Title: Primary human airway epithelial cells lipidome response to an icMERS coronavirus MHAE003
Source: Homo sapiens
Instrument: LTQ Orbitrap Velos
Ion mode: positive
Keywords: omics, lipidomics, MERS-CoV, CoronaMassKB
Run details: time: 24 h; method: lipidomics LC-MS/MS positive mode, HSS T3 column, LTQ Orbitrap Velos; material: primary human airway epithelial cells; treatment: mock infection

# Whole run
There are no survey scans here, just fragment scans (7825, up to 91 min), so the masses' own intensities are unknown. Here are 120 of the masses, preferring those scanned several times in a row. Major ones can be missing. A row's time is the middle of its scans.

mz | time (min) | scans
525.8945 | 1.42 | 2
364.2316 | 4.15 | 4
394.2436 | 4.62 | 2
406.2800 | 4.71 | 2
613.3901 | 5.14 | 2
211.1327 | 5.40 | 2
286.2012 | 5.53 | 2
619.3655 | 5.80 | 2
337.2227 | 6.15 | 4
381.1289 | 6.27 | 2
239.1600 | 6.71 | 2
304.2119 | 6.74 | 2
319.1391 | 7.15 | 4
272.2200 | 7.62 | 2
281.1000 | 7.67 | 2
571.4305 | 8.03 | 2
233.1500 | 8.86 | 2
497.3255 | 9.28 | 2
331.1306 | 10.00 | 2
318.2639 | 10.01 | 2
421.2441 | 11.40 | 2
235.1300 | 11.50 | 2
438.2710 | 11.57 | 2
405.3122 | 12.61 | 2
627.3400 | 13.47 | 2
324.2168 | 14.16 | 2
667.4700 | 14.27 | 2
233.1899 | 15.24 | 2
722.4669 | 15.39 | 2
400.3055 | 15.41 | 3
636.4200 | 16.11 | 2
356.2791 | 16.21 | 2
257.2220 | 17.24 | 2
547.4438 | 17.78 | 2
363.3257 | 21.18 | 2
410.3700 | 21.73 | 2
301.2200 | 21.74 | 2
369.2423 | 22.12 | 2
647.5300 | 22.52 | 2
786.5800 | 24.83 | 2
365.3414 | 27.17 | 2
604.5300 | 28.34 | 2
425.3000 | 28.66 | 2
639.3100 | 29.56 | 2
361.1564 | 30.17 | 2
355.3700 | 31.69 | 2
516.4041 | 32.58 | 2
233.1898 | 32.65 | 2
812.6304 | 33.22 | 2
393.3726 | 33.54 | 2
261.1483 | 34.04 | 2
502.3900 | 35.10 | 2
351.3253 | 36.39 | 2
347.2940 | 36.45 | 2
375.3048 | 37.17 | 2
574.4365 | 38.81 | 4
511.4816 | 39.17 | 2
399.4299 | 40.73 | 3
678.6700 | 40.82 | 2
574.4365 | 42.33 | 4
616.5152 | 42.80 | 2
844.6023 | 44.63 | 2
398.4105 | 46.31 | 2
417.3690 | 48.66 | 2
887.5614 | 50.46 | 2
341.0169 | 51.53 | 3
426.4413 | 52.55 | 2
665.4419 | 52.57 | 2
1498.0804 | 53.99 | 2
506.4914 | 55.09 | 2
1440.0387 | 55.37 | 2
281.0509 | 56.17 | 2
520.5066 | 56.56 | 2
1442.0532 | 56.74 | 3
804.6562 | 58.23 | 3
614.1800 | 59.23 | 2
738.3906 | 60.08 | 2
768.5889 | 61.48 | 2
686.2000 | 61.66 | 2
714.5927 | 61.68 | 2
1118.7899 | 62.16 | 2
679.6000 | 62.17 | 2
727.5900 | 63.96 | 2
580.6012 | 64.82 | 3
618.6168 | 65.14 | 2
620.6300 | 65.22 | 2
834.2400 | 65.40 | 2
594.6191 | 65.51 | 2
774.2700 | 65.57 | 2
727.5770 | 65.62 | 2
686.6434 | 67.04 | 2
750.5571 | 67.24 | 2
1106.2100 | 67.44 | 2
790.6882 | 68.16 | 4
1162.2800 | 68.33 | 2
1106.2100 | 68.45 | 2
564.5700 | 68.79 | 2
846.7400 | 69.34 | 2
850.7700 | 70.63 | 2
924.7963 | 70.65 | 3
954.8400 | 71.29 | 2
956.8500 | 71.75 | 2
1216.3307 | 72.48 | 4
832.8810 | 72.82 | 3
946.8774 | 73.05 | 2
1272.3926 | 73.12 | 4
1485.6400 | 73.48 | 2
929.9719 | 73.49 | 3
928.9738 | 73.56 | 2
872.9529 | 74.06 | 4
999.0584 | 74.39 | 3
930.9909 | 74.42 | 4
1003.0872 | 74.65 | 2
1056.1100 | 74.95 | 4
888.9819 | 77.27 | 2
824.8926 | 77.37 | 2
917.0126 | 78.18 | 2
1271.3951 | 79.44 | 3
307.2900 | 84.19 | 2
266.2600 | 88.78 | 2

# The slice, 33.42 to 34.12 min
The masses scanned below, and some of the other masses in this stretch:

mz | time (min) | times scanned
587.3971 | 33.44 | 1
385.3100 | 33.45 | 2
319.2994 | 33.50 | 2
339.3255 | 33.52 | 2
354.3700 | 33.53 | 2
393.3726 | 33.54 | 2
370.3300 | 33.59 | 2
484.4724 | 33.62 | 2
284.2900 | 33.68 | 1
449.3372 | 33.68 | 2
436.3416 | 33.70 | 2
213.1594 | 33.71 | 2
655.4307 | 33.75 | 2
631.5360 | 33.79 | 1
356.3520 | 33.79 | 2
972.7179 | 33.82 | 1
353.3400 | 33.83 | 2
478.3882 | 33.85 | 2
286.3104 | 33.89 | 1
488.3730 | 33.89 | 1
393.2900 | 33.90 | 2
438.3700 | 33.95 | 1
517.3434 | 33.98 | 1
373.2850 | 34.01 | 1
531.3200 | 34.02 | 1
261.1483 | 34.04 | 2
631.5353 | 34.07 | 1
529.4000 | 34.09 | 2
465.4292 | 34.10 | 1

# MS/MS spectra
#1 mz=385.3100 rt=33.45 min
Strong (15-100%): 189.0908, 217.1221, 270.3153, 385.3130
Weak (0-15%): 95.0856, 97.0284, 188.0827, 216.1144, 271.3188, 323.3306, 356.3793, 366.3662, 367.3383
Candidate ion formulas, none certain: C26H41O2+ 0.20. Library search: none.

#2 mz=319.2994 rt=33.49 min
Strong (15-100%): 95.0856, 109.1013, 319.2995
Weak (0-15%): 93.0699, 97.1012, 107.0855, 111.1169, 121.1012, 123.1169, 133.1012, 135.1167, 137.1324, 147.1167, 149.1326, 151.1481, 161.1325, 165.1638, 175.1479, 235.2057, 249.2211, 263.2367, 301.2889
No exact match. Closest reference: FA 18:2 ([M+H-H2O]+ 263.2369), shifted by +56.0626 (+C4H8). 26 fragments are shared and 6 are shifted. That gives C22H39O+. Most simply C4H8 more (longer chain), position undetermined. The scaffold is a hypothesis.

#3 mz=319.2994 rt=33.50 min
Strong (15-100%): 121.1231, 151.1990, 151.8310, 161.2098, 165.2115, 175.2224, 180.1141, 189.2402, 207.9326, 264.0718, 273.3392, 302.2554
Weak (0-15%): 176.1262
Composition C22H39O+; not identified further. A better scan would help confirm this. Some main peaks are unassigned, so the spectrum may be mixed.

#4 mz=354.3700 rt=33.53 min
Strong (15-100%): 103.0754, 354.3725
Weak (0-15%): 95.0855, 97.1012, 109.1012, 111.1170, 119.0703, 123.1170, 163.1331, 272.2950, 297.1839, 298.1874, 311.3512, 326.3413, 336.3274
Ion formula probably C23H48NO+. May be an in-source fragment.

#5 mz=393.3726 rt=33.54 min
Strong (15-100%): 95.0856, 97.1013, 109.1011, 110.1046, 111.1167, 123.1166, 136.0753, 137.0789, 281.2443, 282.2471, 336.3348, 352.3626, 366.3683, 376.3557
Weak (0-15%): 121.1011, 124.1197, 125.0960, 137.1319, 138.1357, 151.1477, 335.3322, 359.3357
Assigned ions: 123.1166 C9H15+, 109.1011 C8H13+, 95.0856 C7H11+. Ion formula probably C26H49O2+. Some main peaks are unassigned, so the spectrum may be mixed.

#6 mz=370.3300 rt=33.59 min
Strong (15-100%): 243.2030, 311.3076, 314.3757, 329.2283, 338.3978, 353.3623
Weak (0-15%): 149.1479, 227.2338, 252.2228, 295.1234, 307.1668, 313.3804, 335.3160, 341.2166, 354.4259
Ion formula probably C22H44NO3+. A better scan would help confirm this. Some main peaks are unassigned, so the spectrum may be mixed.

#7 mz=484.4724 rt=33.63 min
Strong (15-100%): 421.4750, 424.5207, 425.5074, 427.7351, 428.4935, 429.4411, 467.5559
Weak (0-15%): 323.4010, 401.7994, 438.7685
Ion formula probably C30H62NO3+. A better scan would help confirm this.

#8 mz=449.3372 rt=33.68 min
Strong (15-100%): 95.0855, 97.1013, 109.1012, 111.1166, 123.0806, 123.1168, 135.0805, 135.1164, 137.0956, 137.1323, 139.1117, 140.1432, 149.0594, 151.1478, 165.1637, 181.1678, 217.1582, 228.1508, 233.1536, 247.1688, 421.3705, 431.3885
Small ions: 151.1478 C11H19+, 137.1323 C10H17+, 123.1168 C9H15+, 109.1012 C8H13+, 95.0855 C7H11+. Candidate ion formulas, none certain: C26H45N2O4+ 0.31. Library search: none.

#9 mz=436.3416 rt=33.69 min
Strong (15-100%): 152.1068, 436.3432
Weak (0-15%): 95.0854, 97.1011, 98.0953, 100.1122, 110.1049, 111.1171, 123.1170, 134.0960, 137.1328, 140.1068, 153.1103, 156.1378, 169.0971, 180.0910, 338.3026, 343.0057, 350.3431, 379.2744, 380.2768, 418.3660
Losses from the precursor: C3H2O3 to 350.3431. Fragment formulas: 380.2768 C22H38NO4+, 152.1068 C9H14NO+, 123.1170 C9H15+. Ion formula probably C26H46NO4+. Confidence 0.67.

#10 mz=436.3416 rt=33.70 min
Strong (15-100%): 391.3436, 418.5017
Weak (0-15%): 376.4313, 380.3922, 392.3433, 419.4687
[M+H]+ of C26H45NO4; a weak lead is CCCCCCCCCCCCCCCCCNC(Cc1ccc(O)c(O)c1)C(=O)O or something close to it. Confidence 0.55.

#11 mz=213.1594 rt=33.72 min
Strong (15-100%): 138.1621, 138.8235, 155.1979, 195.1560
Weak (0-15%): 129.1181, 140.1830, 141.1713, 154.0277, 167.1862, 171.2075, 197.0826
Composition C11H21N2O2+; not identified further. A better scan would help confirm this. Some main peaks are unassigned, so the spectrum may be mixed.

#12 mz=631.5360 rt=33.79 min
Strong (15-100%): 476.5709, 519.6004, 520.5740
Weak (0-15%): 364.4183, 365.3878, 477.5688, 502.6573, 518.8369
Reads as inorganic or metal-containing ion. Confidence 0.80.

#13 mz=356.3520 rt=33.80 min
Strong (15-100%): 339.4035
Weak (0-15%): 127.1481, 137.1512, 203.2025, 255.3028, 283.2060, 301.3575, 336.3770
Composition C22H46NO2+; not identified further. Some main peaks are unassigned, so the spectrum may be mixed.

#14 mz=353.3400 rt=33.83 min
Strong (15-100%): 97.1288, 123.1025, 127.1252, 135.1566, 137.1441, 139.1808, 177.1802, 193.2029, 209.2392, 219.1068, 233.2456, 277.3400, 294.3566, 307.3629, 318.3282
Composition C23H45O2+; not identified further. A better scan would help confirm this. Some main peaks are unassigned, so the spectrum may be mixed.

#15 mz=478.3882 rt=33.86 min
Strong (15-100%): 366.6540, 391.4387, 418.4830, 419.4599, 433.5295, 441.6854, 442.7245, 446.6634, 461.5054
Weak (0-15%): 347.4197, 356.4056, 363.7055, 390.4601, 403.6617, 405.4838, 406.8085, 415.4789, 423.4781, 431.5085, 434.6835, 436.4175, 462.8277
Composition C29H52NO4+; not identified further. A better scan would help confirm this. Some main peaks are unassigned, so the spectrum may be mixed.

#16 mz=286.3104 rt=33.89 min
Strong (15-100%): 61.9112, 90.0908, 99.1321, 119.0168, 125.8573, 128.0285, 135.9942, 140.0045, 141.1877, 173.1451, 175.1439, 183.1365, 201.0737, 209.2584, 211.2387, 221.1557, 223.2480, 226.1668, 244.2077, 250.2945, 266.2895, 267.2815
Ion formula probably C18H40NO+. A better scan would help confirm this. Some main peaks are unassigned, so the spectrum may be mixed.

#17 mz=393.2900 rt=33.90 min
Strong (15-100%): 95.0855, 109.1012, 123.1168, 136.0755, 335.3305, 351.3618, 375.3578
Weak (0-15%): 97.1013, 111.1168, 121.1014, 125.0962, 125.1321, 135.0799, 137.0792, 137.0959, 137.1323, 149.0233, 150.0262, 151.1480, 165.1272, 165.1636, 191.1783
Small ions: 123.1168 C9H15+, 111.1168 C8H15+, 109.1012 C8H13+, 97.1013 C7H13+, 95.0855 C7H11+. No confident formula. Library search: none.

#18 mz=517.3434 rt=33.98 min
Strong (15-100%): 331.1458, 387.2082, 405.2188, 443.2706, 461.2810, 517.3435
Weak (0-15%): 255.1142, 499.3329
Losses from the precursor: C4H8 to 461.2810. Candidate ion formulas, none certain: C30H49N2O3S+ 0.19; C33H45N2O3+ 0.10. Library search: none.

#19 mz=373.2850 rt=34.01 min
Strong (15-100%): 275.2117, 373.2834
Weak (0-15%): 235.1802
Assigned product ions: 275.2117 C17H27N2O+, 235.1802 C14H23N2O+. Ion C23H37N2O2+, likely [M+H]+ of C23H36N2O2; structure open. Confidence 0.91.

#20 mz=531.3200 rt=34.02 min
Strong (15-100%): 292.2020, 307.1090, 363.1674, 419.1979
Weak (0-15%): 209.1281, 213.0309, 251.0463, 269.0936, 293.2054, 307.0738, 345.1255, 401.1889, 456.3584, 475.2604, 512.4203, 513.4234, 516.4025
Losses from the precursor: C4H8 to 475.2604. Ion formula probably C31H48O5P+. Confidence 0.62.

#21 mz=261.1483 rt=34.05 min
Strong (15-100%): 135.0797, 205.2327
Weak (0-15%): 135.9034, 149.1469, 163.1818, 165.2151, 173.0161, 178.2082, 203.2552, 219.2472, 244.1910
Ion formula probably C16H21O3+. Confidence 0.70.

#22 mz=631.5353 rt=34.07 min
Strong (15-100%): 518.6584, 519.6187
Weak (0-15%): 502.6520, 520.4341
Reads as inorganic or metal-containing ion. A better scan would help confirm this. Confidence 0.78.

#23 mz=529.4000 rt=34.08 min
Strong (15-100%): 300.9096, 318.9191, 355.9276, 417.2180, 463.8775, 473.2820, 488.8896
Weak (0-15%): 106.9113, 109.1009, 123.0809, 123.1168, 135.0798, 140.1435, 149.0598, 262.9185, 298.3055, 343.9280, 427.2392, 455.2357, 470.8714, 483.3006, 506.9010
Ion formula probably C32H53N2O4+. Another ion of the same compound would help confirm this. Some main peaks are unassigned, so the spectrum may be mixed.

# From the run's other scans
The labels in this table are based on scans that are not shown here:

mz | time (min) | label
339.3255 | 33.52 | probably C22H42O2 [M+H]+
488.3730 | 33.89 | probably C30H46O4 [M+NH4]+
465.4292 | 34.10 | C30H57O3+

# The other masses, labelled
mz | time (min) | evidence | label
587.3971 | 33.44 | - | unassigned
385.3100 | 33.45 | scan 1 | unassigned
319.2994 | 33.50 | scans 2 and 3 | C22H39O+
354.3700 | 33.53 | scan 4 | tentatively C23H48NO+
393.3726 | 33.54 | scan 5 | tentatively C26H49O2+ (the spectrum may be mixed)
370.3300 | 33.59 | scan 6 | tentatively C22H44NO3+ (the spectrum may be mixed)
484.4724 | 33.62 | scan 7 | tentatively C30H62NO3+
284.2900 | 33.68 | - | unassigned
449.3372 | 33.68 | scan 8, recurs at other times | unassigned (perhaps background, or a peak's tail)
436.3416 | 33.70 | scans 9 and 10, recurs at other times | tentatively CCCCCCCCCCCCCCCCCNC(Cc1ccc(O)c(O)c1)C(=O)O or an isomer, C26H45NO4 [M+H]+ (perhaps background, or a peak's tail)
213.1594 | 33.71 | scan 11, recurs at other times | probably C11H21N2O2+ (the spectrum may be mixed) (perhaps background, or a peak's tail)
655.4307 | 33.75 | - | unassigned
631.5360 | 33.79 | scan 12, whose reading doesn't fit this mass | unassigned
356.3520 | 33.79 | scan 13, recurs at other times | probably C22H46NO2+ (the spectrum may be mixed) (perhaps background, or a peak's tail)
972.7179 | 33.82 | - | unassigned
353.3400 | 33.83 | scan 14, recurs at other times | probably C23H45O2+ (the spectrum may be mixed) (perhaps background, or a peak's tail)
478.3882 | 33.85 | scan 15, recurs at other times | probably C29H52NO4+ (the spectrum may be mixed) (perhaps background, or a peak's tail)
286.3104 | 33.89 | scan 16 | tentatively C18H40NO+ (the spectrum may be mixed)
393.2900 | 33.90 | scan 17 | unassigned
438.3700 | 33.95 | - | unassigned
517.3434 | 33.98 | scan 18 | unassigned
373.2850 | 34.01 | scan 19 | probably C23H36N2O2 [M+H]+
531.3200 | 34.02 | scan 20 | tentatively C31H48O5P+
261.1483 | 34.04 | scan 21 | tentatively C16H21O3+
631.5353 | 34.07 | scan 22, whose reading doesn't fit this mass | unassigned
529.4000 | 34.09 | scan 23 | tentatively C32H53N2O4+ (the spectrum may be mixed)